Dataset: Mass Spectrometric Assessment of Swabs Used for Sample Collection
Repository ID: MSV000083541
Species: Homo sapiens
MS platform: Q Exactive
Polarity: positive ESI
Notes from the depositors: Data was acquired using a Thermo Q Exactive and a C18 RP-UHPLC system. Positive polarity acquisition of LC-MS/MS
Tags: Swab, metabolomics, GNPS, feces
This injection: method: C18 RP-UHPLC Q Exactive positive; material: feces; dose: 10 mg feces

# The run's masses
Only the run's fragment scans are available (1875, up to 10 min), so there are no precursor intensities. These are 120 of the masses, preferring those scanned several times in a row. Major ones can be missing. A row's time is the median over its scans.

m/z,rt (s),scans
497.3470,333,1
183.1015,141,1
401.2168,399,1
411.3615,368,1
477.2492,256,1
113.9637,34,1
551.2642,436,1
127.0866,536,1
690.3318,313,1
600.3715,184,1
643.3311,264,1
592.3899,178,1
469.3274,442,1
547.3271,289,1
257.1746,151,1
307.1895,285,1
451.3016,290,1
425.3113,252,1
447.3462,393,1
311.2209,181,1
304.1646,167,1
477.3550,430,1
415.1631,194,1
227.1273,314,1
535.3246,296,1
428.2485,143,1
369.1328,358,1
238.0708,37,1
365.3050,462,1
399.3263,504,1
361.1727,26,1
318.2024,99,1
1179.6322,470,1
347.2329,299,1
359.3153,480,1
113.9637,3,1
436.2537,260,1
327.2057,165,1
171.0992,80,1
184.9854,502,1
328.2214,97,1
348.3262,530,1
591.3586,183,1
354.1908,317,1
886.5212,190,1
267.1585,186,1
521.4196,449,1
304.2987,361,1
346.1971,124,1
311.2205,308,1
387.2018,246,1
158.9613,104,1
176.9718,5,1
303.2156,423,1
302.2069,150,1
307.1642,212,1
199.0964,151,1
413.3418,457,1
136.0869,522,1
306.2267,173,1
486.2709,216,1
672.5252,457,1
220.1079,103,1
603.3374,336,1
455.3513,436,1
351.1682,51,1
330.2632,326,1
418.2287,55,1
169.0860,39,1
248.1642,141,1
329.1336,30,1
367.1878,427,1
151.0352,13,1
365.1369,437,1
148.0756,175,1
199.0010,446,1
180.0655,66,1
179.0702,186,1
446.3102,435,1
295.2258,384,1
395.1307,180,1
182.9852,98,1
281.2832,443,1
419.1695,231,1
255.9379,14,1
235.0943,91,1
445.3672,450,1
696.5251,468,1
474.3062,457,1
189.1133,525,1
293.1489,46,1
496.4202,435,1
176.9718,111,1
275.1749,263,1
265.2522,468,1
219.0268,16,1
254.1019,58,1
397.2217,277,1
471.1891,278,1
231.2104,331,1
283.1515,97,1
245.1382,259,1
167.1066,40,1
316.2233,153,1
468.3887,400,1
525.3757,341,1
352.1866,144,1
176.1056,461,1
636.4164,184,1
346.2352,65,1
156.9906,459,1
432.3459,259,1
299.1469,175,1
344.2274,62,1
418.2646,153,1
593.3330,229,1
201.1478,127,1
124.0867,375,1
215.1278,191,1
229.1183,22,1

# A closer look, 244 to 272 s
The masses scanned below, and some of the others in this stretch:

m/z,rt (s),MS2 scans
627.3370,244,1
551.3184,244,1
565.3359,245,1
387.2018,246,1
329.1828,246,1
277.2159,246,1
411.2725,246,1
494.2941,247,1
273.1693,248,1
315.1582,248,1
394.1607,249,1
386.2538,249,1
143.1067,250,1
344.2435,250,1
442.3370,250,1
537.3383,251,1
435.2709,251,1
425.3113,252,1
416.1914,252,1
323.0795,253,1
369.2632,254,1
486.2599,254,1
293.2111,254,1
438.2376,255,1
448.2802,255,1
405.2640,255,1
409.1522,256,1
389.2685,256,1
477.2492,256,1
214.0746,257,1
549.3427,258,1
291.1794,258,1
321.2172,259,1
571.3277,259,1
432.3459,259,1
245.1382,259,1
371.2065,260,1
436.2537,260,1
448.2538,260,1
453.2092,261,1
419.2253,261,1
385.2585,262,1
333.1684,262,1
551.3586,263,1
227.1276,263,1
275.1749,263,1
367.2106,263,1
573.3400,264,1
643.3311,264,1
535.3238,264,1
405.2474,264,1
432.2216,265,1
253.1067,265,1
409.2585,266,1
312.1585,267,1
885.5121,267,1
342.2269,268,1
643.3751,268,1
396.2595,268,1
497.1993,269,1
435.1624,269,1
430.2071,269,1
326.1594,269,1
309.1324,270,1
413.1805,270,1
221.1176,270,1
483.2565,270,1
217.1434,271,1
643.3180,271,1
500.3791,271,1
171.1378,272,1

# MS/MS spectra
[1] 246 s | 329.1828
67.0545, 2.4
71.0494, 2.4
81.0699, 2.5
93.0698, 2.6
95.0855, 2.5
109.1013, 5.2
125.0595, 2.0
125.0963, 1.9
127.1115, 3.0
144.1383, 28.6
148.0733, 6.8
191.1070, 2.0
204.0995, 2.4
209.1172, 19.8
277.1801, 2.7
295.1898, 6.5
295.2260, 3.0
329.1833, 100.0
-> Low-mass fragments fit 125.0963 C8H13O+, 109.1013 C8H13+, 95.0855 C7H11+, 93.0698 C7H9+, 81.0699 C6H9+, 71.0494 C4H7O+, 67.0545 C5H7+. Formula: undetermined. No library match.

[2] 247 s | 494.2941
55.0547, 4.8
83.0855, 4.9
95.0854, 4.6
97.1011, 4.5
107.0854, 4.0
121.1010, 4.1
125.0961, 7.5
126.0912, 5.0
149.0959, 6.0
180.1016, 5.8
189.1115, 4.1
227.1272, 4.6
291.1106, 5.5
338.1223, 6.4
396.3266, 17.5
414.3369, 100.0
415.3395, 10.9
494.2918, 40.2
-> Best ion formula, uncertain: C27H44NO5S+. Confidence 0.79.
Peaks: 55.0547: C4H7+; 83.0855: C6H11+; 95.0854: C7H11+; 97.1011: C7H13+; 107.0854: C8H11+; 121.1010: C9H13+; 125.0961: C8H13O+; 126.0912: C7H12NO+; 149.0959: C10H13O+; 180.1016: C10H14NO2+; 189.1115: C9H17O4+; 227.1272: C12H19O4+; 396.3266: C27H42NO+ (loss of H2O4S); 414.3369: C27H44NO2+ (loss of SO3); 494.2918: C27H44NO5S+ precursor

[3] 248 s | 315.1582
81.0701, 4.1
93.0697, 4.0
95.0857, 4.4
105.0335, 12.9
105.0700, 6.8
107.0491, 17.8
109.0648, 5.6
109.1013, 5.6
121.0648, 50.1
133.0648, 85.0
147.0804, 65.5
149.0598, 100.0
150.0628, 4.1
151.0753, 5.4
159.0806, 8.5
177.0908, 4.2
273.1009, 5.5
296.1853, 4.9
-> Likely formula C19H22O4 ([M+H]+, ion C19H23O4+). Confidence 0.96.
Peaks: 81.0701: C6H9+; 95.0857: C7H11+; 105.0335: C7H5O+; 105.0700: C8H9+; 107.0491: C7H7O+; 109.0648: C7H9O+; 109.1013: C8H13+; 121.0648: C8H9O+ (loss of C11H14O3); 133.0648: C9H9O+ (loss of C10H14O3); 147.0804: C10H11O+ (loss of C9H12O3); 149.0598: C9H9O2+ (loss of C10H14O2); 151.0753: C9H11O2+ (loss of C10H12O2); 159.0806: C11H11O+ (loss of C8H12O3); 177.0908: C11H13O2+ (loss of C8H10O2)

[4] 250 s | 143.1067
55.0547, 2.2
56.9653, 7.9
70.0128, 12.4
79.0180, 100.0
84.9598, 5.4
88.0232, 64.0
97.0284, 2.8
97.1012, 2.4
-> Best ion formula, uncertain: C8H15O2+. The call may need more than this one scan. Some main peaks are unassigned, so the spectrum may be mixed.

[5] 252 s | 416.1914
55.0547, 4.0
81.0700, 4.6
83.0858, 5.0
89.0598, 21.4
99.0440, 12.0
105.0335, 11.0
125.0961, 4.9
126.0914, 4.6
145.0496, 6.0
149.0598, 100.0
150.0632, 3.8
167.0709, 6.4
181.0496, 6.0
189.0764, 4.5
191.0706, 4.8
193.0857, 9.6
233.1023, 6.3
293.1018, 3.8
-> Likely formula C19H26O9 ([M+NH4]+, ion C19H30NO9+). Confidence 0.92. Likely class: Benzene and substituted derivatives.
Peaks: 55.0547: C4H7+; 81.0700: C6H9+; 83.0858: C6H11+; 89.0598: C4H9O2+; 99.0440: C5H7O2+; 105.0335: C7H5O+; 125.0961: C8H13O+; 145.0496: C6H9O4+; 149.0598: C9H9O2+; 167.0709: C9H11O3+; 181.0496: C9H9O4+; 189.0764: C8H13O5+; 191.0706: C11H11O3+; 193.0857: C11H13O3+; 233.1023: C10H17O6+ (loss of C9H13NO3)
Possible structures for C19H26O9 [M+NH4]+ (probability): O=C(CCC(=O)OCCOCCOC(=O)c1ccccc1)OCCOCCO (in silico): 0.11; not listed: 0.89

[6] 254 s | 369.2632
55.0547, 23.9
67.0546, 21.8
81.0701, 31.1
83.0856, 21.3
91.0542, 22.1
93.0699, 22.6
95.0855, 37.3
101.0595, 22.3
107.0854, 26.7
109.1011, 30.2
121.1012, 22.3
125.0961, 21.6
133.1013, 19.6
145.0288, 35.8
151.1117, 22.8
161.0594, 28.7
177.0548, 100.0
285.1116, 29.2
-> Best ion formula, uncertain: C21H37O5+. Confidence 0.82.
Peaks: 55.0547: C4H7+; 67.0546: C5H7+; 81.0701: C6H9+; 83.0856: C6H11+; 91.0542: C7H7+; 93.0699: C7H9+; 95.0855: C7H11+; 101.0595: C5H9O2+; 107.0854: C8H11+; 109.1011: C8H13+; 121.1012: C9H13+; 125.0961: C8H13O+; 133.1013: C10H13+; 145.0288: C9H5O2+; 151.1117: C10H15O+; 161.0594: C10H9O2+; 177.0548: C10H9O3+

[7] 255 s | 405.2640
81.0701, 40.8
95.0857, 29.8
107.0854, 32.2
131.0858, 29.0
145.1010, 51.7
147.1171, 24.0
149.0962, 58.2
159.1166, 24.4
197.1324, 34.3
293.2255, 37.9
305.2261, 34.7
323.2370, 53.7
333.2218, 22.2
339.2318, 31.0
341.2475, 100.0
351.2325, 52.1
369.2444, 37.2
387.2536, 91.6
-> Likely formula C24H36O5 ([M+H]+, ion C24H37O5+). Confidence 0.84.
Peaks: 81.0701: C6H9+; 95.0857: C7H11+; 107.0854: C8H11+; 131.0858: C10H11+; 145.1010: C11H13+; 147.1171: C11H15+; 149.0962: C10H13O+; 159.1166: C12H15+; 197.1324: C15H17+; 293.2255: C22H29+; 305.2261: C23H29+; 323.2370: C23H31O+; 333.2218: C24H29O+; 339.2318: C23H31O2+; 341.2475: C23H33O2+ (loss of CH2O2 + H2O); 351.2325: C24H31O2+ (loss of 3 H2O); 369.2444: C24H33O3+ (loss of 2 H2O); 387.2536: C24H35O4+ (loss of H2O)
Possible structures for C24H36O5 [M+H]+ (probability): 7beta-hydroxy-3,12-dioxo-5beta-cholan-24-oate, CC(CCC(=O)O)C1CCC2C3C(O)CC4CC(=O)CCC4(C)C3CC(=O)C12C: 0.06; 3alpha,11-Dihydroxy-12-oxo-5beta-chol-9(11)-en-24-oic Acid, CC(CCC(=O)O)C1CCC2C3CCC4CC(O)CCC4(C)C3=C(O)C(=O)C12C: 0.05; 6,7-diketolithocholic acid, CC(CCC(=O)O)C1CCC2C3C(=O)C(=O)C4CC(O)CCC4(C)C3CCC12C: 0.04; not listed: 0.85

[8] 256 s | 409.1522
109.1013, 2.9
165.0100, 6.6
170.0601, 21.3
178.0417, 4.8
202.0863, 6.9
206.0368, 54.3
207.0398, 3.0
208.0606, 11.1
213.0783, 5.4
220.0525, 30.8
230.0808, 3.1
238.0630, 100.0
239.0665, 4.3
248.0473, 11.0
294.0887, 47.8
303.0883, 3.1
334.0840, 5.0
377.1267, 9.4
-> Neutral formula C20H25ClN2O5 ([M+H]+); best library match amlodipine, SMILES CCOC(=O)C1=C(COCCN)NC(C)=C(C(=O)OC)C1c1ccccc1Cl.
Peaks: 165.0100: C9H6ClO+; 170.0601: C11H8NO+; 178.0417: C10H9ClN+; 202.0863: C12H12NO2+; 206.0368: C11H9ClNO+; 208.0606: C10H10NO4+; 213.0783: C10H14ClN2O+ (loss of C10H12O4); 220.0525: C12H11ClNO+ (loss of C8H15NO4); 230.0808: C13H12NO3+ (loss of C7H14ClNO2); 238.0630: C12H13ClNO2+ (loss of C8H13NO3); 248.0473: C13H11ClNO2+ (loss of C7H15NO3); 294.0887: C15H17ClNO3+ (loss of C5H9NO2); 303.0883: C16H16ClN2O2+ (loss of C4H10O3); 334.0840: C17H17ClNO4+ from *C1=C(C(=O)OCC)C(c2ccccc2Cl)C(C(=O)OC)=C(C)N1; 377.1267: C19H22ClN2O4+ (loss of CH4O)

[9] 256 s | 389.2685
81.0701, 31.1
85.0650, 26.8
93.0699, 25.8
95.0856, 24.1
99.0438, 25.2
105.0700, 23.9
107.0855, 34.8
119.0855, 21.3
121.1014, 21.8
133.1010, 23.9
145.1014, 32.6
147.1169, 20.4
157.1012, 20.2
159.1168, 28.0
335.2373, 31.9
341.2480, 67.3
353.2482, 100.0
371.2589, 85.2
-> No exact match. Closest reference: Alfaxalone, CC(=O)C1CCC2C3CCC4CC(O)CCC4(C)C3C(=O)CC12C ([M+H]+ 333.2424), shifted by +56.0262 (+C3H4O). That gives C24H36O4 ([M+H]+). The link is tentative.
Peaks: 81.0701: C6H9+; 85.0650: C5H9O+; 93.0699: C7H9+; 95.0856: C7H11+; 105.0700: C8H9+; 107.0855: C8H11+; 119.0855: C9H11+; 121.1014: C9H13+; 133.1010: C10H13+; 145.1014: C11H13+; 147.1169: C11H15+; 157.1012: C12H13+; 159.1168: C12H15+; 335.2373: C24H31O+ (loss of 3 H2O); 353.2482: C24H33O2+ (loss of 2 H2O); 371.2589: C24H35O3+ (loss of H2O)

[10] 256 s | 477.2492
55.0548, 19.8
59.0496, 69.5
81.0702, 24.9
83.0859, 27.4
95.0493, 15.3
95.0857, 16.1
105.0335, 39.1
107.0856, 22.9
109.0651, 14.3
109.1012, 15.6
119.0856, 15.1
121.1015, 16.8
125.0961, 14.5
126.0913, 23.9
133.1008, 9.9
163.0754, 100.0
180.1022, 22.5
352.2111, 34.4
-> Likely formula C13H18O4 ([2M+H]+, ion C26H37O8+). This ion alone may not settle the call. Confidence 0.78.
Peaks: 55.0548: C4H7+; 59.0496: C3H7O+; 81.0702: C6H9+; 83.0859: C6H11+; 95.0493: C6H7O+; 95.0857: C7H11+; 105.0335: C7H5O+; 107.0856: C8H11+; 109.0651: C7H9O+; 109.1012: C8H13+; 119.0856: C9H11+; 121.1015: C9H13+; 125.0961: C8H13O+; 133.1008: C10H13+; 163.0754: C10H11O2+

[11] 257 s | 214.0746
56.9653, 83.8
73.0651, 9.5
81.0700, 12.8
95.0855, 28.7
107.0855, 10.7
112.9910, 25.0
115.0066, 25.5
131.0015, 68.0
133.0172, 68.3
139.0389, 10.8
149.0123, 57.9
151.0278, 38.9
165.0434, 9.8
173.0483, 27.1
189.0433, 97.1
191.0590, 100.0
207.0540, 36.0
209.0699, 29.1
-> Probably not a sample metabolite as such: calcium adduct ion, CaC8H16NO3+. Confidence 0.74.

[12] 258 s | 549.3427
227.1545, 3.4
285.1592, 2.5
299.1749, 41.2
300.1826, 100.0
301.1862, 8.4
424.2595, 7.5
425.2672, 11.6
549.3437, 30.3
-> Tentative formulas, best first: C32H45N4O4+, score 0.08. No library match.

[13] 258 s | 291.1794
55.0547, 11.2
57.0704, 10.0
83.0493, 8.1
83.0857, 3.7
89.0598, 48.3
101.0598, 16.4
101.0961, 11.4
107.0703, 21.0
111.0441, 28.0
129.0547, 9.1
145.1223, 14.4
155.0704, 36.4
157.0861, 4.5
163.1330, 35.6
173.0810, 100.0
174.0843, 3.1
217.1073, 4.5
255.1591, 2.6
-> Likely formula C14H26O6 ([M+H]+, ion C14H27O6+). Confidence 1.00.
Peaks: 55.0547: C4H7+; 57.0704: C4H9+; 83.0493: C5H7O+; 89.0598: C4H9O2+; 101.0598: C5H9O2+ (loss of C9H18O4); 101.0961: C6H13O+ (loss of C8H14O5); 107.0703: C4H11O3+ (loss of C10H16O3); 111.0441: C6H7O2+; 129.0547: C6H9O3+ (loss of C8H18O3); 145.1223: C8H17O2+ (loss of C6H10O4); 155.0704: C8H11O3+; 157.0861: C8H13O3+ (loss of C6H14O3); 163.1330: C8H19O3+ (loss of C6H8O3); 173.0810: C8H13O4+ (loss of C6H14O2); 217.1073: C10H17O5+ (loss of C4H10O)
Possible structures for C14H26O6 [M+H]+ (probability): 6-[2-(2-butoxyethoxy)ethoxy]-6-oxohexanoic acid, CCCCOCCOCCOC(=O)CCCCC(=O)O: 0.46; not listed: 0.54

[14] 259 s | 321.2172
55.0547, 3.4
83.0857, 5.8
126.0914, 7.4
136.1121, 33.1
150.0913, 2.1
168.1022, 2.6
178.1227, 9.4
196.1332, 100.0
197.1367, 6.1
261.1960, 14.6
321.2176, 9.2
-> Best ion formula, uncertain: C18H29N2O3+. Confidence 0.81.
Peaks: 83.0857: C6H11+; 126.0914: C7H12NO+ (loss of C11H17NO2); 136.1121: C9H14N+ (loss of C9H15NO3); 178.1227: C11H16NO+ (loss of C7H13NO2); 196.1332: C11H18NO2+ (loss of C7H11NO); 261.1960: C16H25N2O+ (loss of C2H4O2); 321.2176: C18H29N2O3+ precursor

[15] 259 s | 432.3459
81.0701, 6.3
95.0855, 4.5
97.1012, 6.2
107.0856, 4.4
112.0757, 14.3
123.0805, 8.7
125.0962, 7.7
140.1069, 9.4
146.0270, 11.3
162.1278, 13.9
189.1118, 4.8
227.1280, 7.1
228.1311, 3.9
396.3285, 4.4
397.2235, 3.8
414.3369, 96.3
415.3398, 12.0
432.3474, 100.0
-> The ion is C27H46NO3+. Confidence 0.99.
Peaks: 81.0701: C6H9+; 95.0855: C7H11+; 97.1012: C7H13+; 107.0856: C8H11+; 112.0757: C6H10NO+; 123.0805: C8H11O+; 125.0962: C8H13O+; 140.1069: C8H14NO+; 162.1278: C11H16N+; 414.3369: C27H44NO2+ (loss of H2O); 432.3474: C27H46NO3+ precursor

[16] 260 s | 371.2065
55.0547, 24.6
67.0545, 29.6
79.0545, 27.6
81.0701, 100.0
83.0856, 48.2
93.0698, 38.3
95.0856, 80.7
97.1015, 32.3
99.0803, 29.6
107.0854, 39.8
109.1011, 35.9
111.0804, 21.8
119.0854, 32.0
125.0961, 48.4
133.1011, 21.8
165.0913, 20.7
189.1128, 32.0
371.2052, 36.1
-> The ion is C19H31O7+. This ion alone may not settle the call. Confidence 0.95.
Peaks: 55.0547: C4H7+; 67.0545: C5H7+; 79.0545: C6H7+; 81.0701: C6H9+; 83.0856: C6H11+; 93.0698: C7H9+; 95.0856: C7H11+; 97.1015: C7H13+; 99.0803: C6H11O+; 107.0854: C8H11+; 109.1011: C8H13+; 111.0804: C7H11O+; 119.0854: C9H11+; 125.0961: C8H13O+; 133.1011: C10H13+; 165.0913: C10H13O2+; 189.1128: C9H17O4+ (loss of C10H14O3); 371.2052: C19H31O7+ precursor

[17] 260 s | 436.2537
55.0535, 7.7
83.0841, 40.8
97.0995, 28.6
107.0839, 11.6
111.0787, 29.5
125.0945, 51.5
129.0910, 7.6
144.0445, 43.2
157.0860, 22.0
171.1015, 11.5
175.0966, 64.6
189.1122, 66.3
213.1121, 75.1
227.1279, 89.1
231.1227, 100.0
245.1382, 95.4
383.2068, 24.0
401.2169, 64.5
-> The ion is C20H38NO9+. Confidence 0.99.
Peaks: 55.0535: C4H7+; 129.0910: C7H13O2+; 157.0860: C8H13O3+; 171.1015: C9H15O3+; 175.0966: C8H15O4+; 189.1122: C9H17O4+; 213.1121: C11H17O4+; 227.1279: C12H19O4+; 231.1227: C11H19O5+; 245.1382: C12H21O5+ (loss of C8H17NO4); 383.2068: C20H31O7+ (loss of 2 H2O + NH3); 401.2169: C20H33O8+ (loss of H2O + NH3)

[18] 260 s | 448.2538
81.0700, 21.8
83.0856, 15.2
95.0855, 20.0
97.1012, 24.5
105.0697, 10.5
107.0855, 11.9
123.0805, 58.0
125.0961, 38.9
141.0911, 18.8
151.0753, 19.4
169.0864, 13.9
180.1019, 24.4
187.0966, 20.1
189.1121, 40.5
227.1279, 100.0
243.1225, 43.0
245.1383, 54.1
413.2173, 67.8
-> The ion is C21H38NO9+. Confidence 0.96.
Peaks: 81.0700: C6H9+; 83.0856: C6H11+; 95.0855: C7H11+; 97.1012: C7H13+; 105.0697: C8H9+; 107.0855: C8H11+; 123.0805: C8H11O+; 125.0961: C8H13O+; 141.0911: C8H13O2+; 151.0753: C9H11O2+; 169.0864: C9H13O3+; 180.1019: C10H14NO2+; 187.0966: C9H15O4+; 189.1121: C9H17O4+; 227.1279: C12H19O4+; 243.1225: C12H19O5+; 245.1383: C12H21O5+; 413.2173: C21H33O8+ (loss of H2O + NH3)

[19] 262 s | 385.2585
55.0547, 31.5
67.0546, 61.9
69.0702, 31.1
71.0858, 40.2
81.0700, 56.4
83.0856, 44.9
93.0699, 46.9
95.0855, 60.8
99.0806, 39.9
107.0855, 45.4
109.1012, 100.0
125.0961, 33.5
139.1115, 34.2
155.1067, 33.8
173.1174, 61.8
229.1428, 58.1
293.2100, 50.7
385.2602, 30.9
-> The ion is C21H37O6+. Confidence 0.99.
Peaks: 55.0547: C4H7+; 67.0546: C5H7+; 69.0702: C5H9+; 71.0858: C5H11+; 81.0700: C6H9+; 83.0856: C6H11+; 93.0699: C7H9+; 95.0855: C7H11+; 99.0806: C6H11O+; 107.0855: C8H11+; 109.1012: C8H13+; 125.0961: C8H13O+; 139.1115: C9H15O+; 155.1067: C9H15O2+; 173.1174: C9H17O3+; 229.1428: C12H21O4+ (loss of C9H16O2); 293.2100: C18H29O3+ (loss of C3H8O3); 385.2602: C21H37O6+ precursor

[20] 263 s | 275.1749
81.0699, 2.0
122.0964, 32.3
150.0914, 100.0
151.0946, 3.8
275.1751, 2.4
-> The ion is C16H23N2O2+. Confidence 0.99.
Peaks: 122.0964: C8H12N+ (loss of C8H11NO2); 150.0914: C9H12NO+ (loss of C7H11NO); 275.1751: C16H23N2O2+ precursor

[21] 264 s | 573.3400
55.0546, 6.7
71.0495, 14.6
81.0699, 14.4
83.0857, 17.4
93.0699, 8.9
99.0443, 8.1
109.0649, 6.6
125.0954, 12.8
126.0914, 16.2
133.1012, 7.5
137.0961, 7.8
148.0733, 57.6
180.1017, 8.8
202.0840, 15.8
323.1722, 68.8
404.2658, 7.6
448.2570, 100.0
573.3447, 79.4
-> Best ion formula, uncertain: C32H46N4NaO4+. Confidence 0.59.
Peaks: 55.0546: C4H7+; 71.0495: C4H7O+; 81.0699: C6H9+; 83.0857: C6H11+; 93.0699: C7H9+; 99.0443: C5H7O2+; 109.0649: C7H9O+; 125.0954: C8H13O+; 126.0914: C7H12NO+; 133.1012: C10H13+; 137.0961: C9H13O+; 148.0733: C7H11NNaO+; 180.1017: C10H14NO2+; 202.0840: C10H13NNaO2+; 404.2658: C24H35N3NaO+ (loss of C8H11NO3); 573.3447: C32H46N4NaO4+ precursor
Possible structures for C32H46N4O4 [M+Na]+ (probability): COC1CN(C)C(=O)c2cc(NC(=O)NC3CCCCC3)ccc2OCC(C)N(CCc2ccccc2)CC1C: 0.46; not listed: 0.54

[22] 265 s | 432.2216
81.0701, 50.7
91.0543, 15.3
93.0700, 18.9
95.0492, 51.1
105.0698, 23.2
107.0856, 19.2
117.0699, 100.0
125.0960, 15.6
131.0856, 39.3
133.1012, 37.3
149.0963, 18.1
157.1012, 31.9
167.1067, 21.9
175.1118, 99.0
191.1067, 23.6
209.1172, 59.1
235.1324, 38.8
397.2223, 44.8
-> Likely formula C20H30O9 ([M+NH4]+, ion C20H34NO9+). Confidence 0.91.
Peaks: 81.0701: C6H9+; 91.0543: C7H7+; 93.0700: C7H9+; 95.0492: C6H7O+; 105.0698: C8H9+; 107.0856: C8H11+; 117.0699: C9H9+; 125.0960: C8H13O+; 131.0856: C10H11+; 133.1012: C10H13+; 149.0963: C10H13O+; 157.1012: C12H13+; 167.1067: C10H15O2+; 175.1118: C12H15O+; 191.1067: C12H15O2+; 209.1172: C12H17O3+; 235.1324: C14H19O3+ (loss of C6H15NO6)

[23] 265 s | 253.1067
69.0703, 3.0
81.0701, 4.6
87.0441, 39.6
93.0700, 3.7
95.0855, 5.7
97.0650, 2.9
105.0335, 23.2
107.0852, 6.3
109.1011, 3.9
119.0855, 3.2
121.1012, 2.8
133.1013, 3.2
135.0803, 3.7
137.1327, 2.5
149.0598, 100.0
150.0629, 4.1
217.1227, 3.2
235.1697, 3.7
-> Likely formula C13H16O5 ([M+H]+, ion C13H17O5+). Confidence 0.96. Likely class: Benzene and substituted derivatives.
Peaks: 81.0701: C6H9+ (loss of C7H8O5); 87.0441: C4H7O2+ (loss of C9H10O3); 95.0855: C7H11+ (loss of C6H6O5); 105.0335: C7H5O+ (loss of C6H12O4); 107.0852: C8H11+ (loss of C5H6O5); 149.0598: C9H9O2+ (loss of C4H8O3)
Possible structures for C13H16O5 [M+H]+ (probability): 2-(2-acetyloxyethoxy)ethyl benzoate, CC(=O)OCCOCCOC(=O)c1ccccc1 (in silico): 0.17; 2-hydroxyethyl 2-(2-phenyl-1,3-dioxolan-2-yl)acetate, O=C(CC1(c2ccccc2)OCCO1)OCCO: 0.05; not listed: 0.78

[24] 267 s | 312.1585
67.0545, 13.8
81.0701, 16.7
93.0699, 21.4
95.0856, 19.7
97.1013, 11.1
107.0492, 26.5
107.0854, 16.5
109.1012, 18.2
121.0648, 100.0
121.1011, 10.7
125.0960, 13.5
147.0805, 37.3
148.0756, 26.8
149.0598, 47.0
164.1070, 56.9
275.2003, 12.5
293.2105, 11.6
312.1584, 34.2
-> Likely formula C19H21NO3 ([M+H]+, ion C19H22NO3+). Confidence 0.90.
Peaks: 67.0545: C5H7+; 81.0701: C6H9+; 93.0699: C7H9+; 95.0856: C7H11+; 97.1013: C7H13+; 107.0492: C7H7O+; 107.0854: C8H11+; 109.1012: C8H13+; 121.0648: C8H9O+ (loss of C11H13NO2); 121.1011: C9H13+ (loss of C10H9NO3); 125.0960: C8H13O+ (loss of C11H9NO2); 147.0805: C10H11O+ (loss of C9H11NO2); 148.0756: C9H10NO+ (loss of C10H12O2); 149.0598: C9H9O2+ (loss of C10H13NO); 164.1070: C10H14NO+ (loss of C9H8O2); 312.1584: C19H22NO3+ precursor

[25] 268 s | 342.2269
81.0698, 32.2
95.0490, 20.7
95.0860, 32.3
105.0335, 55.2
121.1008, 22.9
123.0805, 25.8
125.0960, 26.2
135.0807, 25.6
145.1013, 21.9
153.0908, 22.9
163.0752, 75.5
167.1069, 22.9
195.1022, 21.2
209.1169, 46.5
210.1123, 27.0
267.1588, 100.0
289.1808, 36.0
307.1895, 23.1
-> The ion is C18H32NO5+. Confidence 0.99.
Peaks: 81.0698: C6H9+; 95.0490: C6H7O+; 95.0860: C7H11+; 105.0335: C7H5O+; 121.1008: C9H13+; 123.0805: C8H11O+; 125.0960: C8H13O+; 135.0807: C9H11O+; 145.1013: C11H13+; 153.0908: C9H13O2+ (loss of C9H19NO3); 163.0752: C10H11O2+; 167.1069: C10H15O2+ (loss of C8H17NO3); 195.1022: C11H15O3+ (loss of C7H17NO2); 209.1169: C12H17O3+ (loss of C6H15NO2); 210.1123: C11H16NO3+ (loss of C7H16O2); 267.1588: C15H23O4+ (loss of C3H9NO); 289.1808: C18H25O3+ (loss of 2 H2O + NH3); 307.1895: C18H27O4+ (loss of H2O + NH3)

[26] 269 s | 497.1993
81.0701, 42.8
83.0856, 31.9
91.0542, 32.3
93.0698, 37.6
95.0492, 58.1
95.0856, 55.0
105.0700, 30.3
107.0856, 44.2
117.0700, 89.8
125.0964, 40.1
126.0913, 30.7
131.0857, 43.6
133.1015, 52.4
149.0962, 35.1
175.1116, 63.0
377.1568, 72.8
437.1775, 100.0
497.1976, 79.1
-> Likely formula C22H34O11 ([M+Na]+, ion C22H34NaO11+). Confidence 0.94.
Peaks: 81.0701: C6H9+; 83.0856: C6H11+; 91.0542: C7H7+; 93.0698: C7H9+; 95.0492: C6H7O+; 95.0856: C7H11+; 105.0700: C8H9+; 107.0856: C8H11+; 117.0700: C9H9+; 125.0964: C8H13O+; 131.0857: C10H11+; 133.1015: C10H13+; 149.0962: C10H13O+; 175.1116: C12H15O+; 377.1568: C18H26NaO7+ (loss of C4H8O4); 437.1775: C20H30NaO9+ (loss of C2H4O2); 497.1976: C22H34NaO11+ precursor

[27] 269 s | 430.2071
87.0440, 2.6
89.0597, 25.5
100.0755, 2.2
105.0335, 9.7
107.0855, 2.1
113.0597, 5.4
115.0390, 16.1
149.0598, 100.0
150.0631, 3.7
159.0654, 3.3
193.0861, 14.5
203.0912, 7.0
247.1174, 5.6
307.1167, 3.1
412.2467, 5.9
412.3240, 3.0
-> Likely formula C20H28O9 ([M+NH4]+, ion C20H32NO9+). Confidence 0.94.
Peaks: 89.0597: C4H9O2+; 105.0335: C7H5O+; 113.0597: C6H9O2+; 115.0390: C5H7O3+; 149.0598: C9H9O2+; 193.0861: C11H13O3+; 203.0912: C9H15O5+; 247.1174: C11H19O6+ (loss of C9H13NO3)
Possible structures for C20H28O9 [M+NH4]+ (probability): O=C(CCCC(=O)OCCOCCOC(=O)c1ccccc1)OCCOCCO (in silico): 0.11; not listed: 0.89

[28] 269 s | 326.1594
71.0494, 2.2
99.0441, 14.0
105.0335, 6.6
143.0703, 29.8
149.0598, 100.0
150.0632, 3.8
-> Likely formula C16H20O6 ([M+NH4]+, ion C16H24NO6+). Confidence 0.99.
Peaks: 99.0441: C5H7O2+; 105.0335: C7H5O+; 143.0703: C7H11O3+ (loss of C9H13NO3); 149.0598: C9H9O2+ (loss of C7H15NO4)
Possible structures for C16H20O6 [M+NH4]+ (probability): CC(=O)CCC(=O)OCCOCCOC(=O)c1ccccc1 (in silico): 0.20; not listed: 0.80

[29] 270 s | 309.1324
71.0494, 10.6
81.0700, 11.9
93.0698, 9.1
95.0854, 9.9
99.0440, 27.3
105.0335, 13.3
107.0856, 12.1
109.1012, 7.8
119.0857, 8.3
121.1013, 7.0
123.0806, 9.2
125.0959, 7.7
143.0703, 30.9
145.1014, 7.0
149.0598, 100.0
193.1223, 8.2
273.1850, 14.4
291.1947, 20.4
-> Comes out with scan 28, and the two masses fit one molecule, C16H20O6, as [M+NH4]+ there and [M+H]+ here. So this ion is probably C16H21O6+.
Peaks: 71.0494: C4H7O+; 81.0700: C6H9+; 93.0698: C7H9+; 95.0854: C7H11+; 99.0440: C5H7O2+; 105.0335: C7H5O+; 107.0856: C8H11+; 109.1012: C8H13+; 119.0857: C9H11+ (loss of C7H10O6); 121.1013: C9H13+ (loss of C7H8O6); 123.0806: C8H11O+ (loss of C8H10O5); 125.0959: C8H13O+ (loss of C8H8O5); 143.0703: C7H11O3+ (loss of C9H10O3); 145.1014: C11H13+ (loss of C5H8O6); 149.0598: C9H9O2+ (loss of C7H12O4); 193.1223: C12H17O2+ (loss of C4H4O4)
Possible structures for C16H20O6 [M+H]+ (probability): CC(=O)CCC(=O)OCCOCCOC(=O)c1ccccc1 (in silico): 0.21; not listed: 0.79

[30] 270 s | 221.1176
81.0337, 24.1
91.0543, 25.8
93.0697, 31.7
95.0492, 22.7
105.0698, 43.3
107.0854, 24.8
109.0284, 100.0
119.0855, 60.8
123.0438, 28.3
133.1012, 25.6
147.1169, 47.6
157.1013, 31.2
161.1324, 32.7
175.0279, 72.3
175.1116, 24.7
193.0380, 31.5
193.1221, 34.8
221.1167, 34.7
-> The ion is C13H17O3+. Confidence 1.00.
Peaks: 81.0337: C5H5O+ (loss of C8H12O2); 91.0543: C7H7+ (loss of C6H10O3); 93.0697: C7H9+ (loss of C6H8O3); 95.0492: C6H7O+ (loss of C7H10O2); 105.0698: C8H9+ (loss of C5H8O3); 107.0854: C8H11+ (loss of C5H6O3); 109.0284: C6H5O2+ (loss of C7H12O); 119.0855: C9H11+ (loss of C4H6O3); 123.0438: C7H7O2+ (loss of C6H10O); 133.1012: C10H13+ (loss of C3H4O3); 147.1169: C11H15+ (loss of C2H2O3); 157.1013: C12H13+ (loss of CH2O2 + H2O); 175.1116: C12H15O+ (loss of CH2O2); 193.1221: C12H17O2+ (loss of CO); 221.1167: C13H17O3+ precursor
Possible structures for C13H18O4 [M+H-H2O]+ (probability): 8-(5-formylfuran-2-yl)octanoic acid, O=Cc1ccc(CCCCCCCC(=O)O)o1: 0.37; not listed: 0.63

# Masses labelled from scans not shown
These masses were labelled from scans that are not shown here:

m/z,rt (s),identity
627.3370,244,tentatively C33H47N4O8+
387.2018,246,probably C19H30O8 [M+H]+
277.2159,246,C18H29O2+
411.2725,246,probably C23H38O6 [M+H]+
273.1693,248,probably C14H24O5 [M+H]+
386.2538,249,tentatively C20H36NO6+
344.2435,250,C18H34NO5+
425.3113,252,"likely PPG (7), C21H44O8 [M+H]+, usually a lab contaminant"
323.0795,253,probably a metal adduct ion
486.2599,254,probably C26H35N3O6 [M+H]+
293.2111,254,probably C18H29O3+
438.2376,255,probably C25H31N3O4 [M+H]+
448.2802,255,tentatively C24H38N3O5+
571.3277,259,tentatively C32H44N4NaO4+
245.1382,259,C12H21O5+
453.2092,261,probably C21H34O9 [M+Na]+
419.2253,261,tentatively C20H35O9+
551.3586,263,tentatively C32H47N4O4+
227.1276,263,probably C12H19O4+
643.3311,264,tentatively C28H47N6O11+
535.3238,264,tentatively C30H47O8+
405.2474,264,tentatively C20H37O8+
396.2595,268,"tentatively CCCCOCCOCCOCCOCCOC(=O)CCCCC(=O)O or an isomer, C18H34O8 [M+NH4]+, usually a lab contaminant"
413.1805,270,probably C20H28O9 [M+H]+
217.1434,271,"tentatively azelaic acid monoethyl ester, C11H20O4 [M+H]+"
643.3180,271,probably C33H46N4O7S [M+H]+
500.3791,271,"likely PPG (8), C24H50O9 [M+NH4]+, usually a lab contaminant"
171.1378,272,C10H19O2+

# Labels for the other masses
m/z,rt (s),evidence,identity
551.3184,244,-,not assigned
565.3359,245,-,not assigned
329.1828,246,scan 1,not assigned
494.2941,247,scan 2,tentatively C27H44NO5S+
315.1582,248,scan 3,probably C19H22O4 [M+H]+
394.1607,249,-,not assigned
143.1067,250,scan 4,tentatively C8H15O2+ (the spectrum may be mixed)
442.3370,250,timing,"probably [M+NH4]+ of the molecule that gives 425.3113 (likely PPG (7)), usually a lab contaminant"
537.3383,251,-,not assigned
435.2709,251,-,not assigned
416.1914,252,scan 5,probably C19H26O9 [M+NH4]+
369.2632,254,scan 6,tentatively C21H37O5+
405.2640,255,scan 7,probably C24H36O5 [M+H]+
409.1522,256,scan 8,"putatively amlodipine, C20H25ClN2O5 [M+H]+"
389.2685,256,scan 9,probably C24H36O4 [M+H]+
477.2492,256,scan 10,probably C13H18O4 [2M+H]+
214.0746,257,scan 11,probably a calcium adduct ion
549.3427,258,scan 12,not assigned
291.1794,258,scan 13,probably C14H26O6 [M+H]+
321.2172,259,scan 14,tentatively C18H29N2O3+
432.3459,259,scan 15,C27H46NO3+
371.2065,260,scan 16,probably C19H31O7+
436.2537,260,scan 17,C20H38NO9+
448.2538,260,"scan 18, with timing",probably [M+NH4]+ of the molecule that gives 453.2092 (C21H34O9)
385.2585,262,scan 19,C21H37O6+
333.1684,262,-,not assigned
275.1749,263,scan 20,C16H23N2O2+
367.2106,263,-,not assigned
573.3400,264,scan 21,tentatively C32H46N4NaO4+
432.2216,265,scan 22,probably C20H30O9 [M+NH4]+
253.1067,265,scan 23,probably C13H16O5 [M+H]+
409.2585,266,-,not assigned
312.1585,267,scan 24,probably C19H21NO3 [M+H]+
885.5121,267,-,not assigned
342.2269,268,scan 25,C18H32NO5+
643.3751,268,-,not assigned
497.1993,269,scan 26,probably C22H34O11 [M+Na]+
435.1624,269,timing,probably [M+Na]+ of the molecule that gives 430.2071 (C20H28O9)
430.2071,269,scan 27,probably C20H28O9 [M+NH4]+
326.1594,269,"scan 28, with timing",probably [M+NH4]+ of the molecule that gives 309.1324 (C16H20O6)
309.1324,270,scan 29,probably C16H20O6 [M+H]+
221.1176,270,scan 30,C13H17O3+
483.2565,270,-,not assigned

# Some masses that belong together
- At 252 s, 2 masses probably come from one molecule, likely PPG (7) (C21H44O8), usually a lab contaminant: 425.3113 [M+H]+ and 442.3370 [M+NH4]+.
- At 261 s, 2 masses probably come from one molecule, C21H34O9: 453.2092 [M+Na]+ and 448.2538 [M+NH4]+.
- At 269 s, 2 masses probably come from one molecule, C20H28O9: 430.2071 [M+NH4]+ and 435.1624 [M+Na]+.
- At 270 s, 2 masses probably come from one molecule, C16H20O6: 309.1324 [M+H]+ and 326.1594 [M+NH4]+.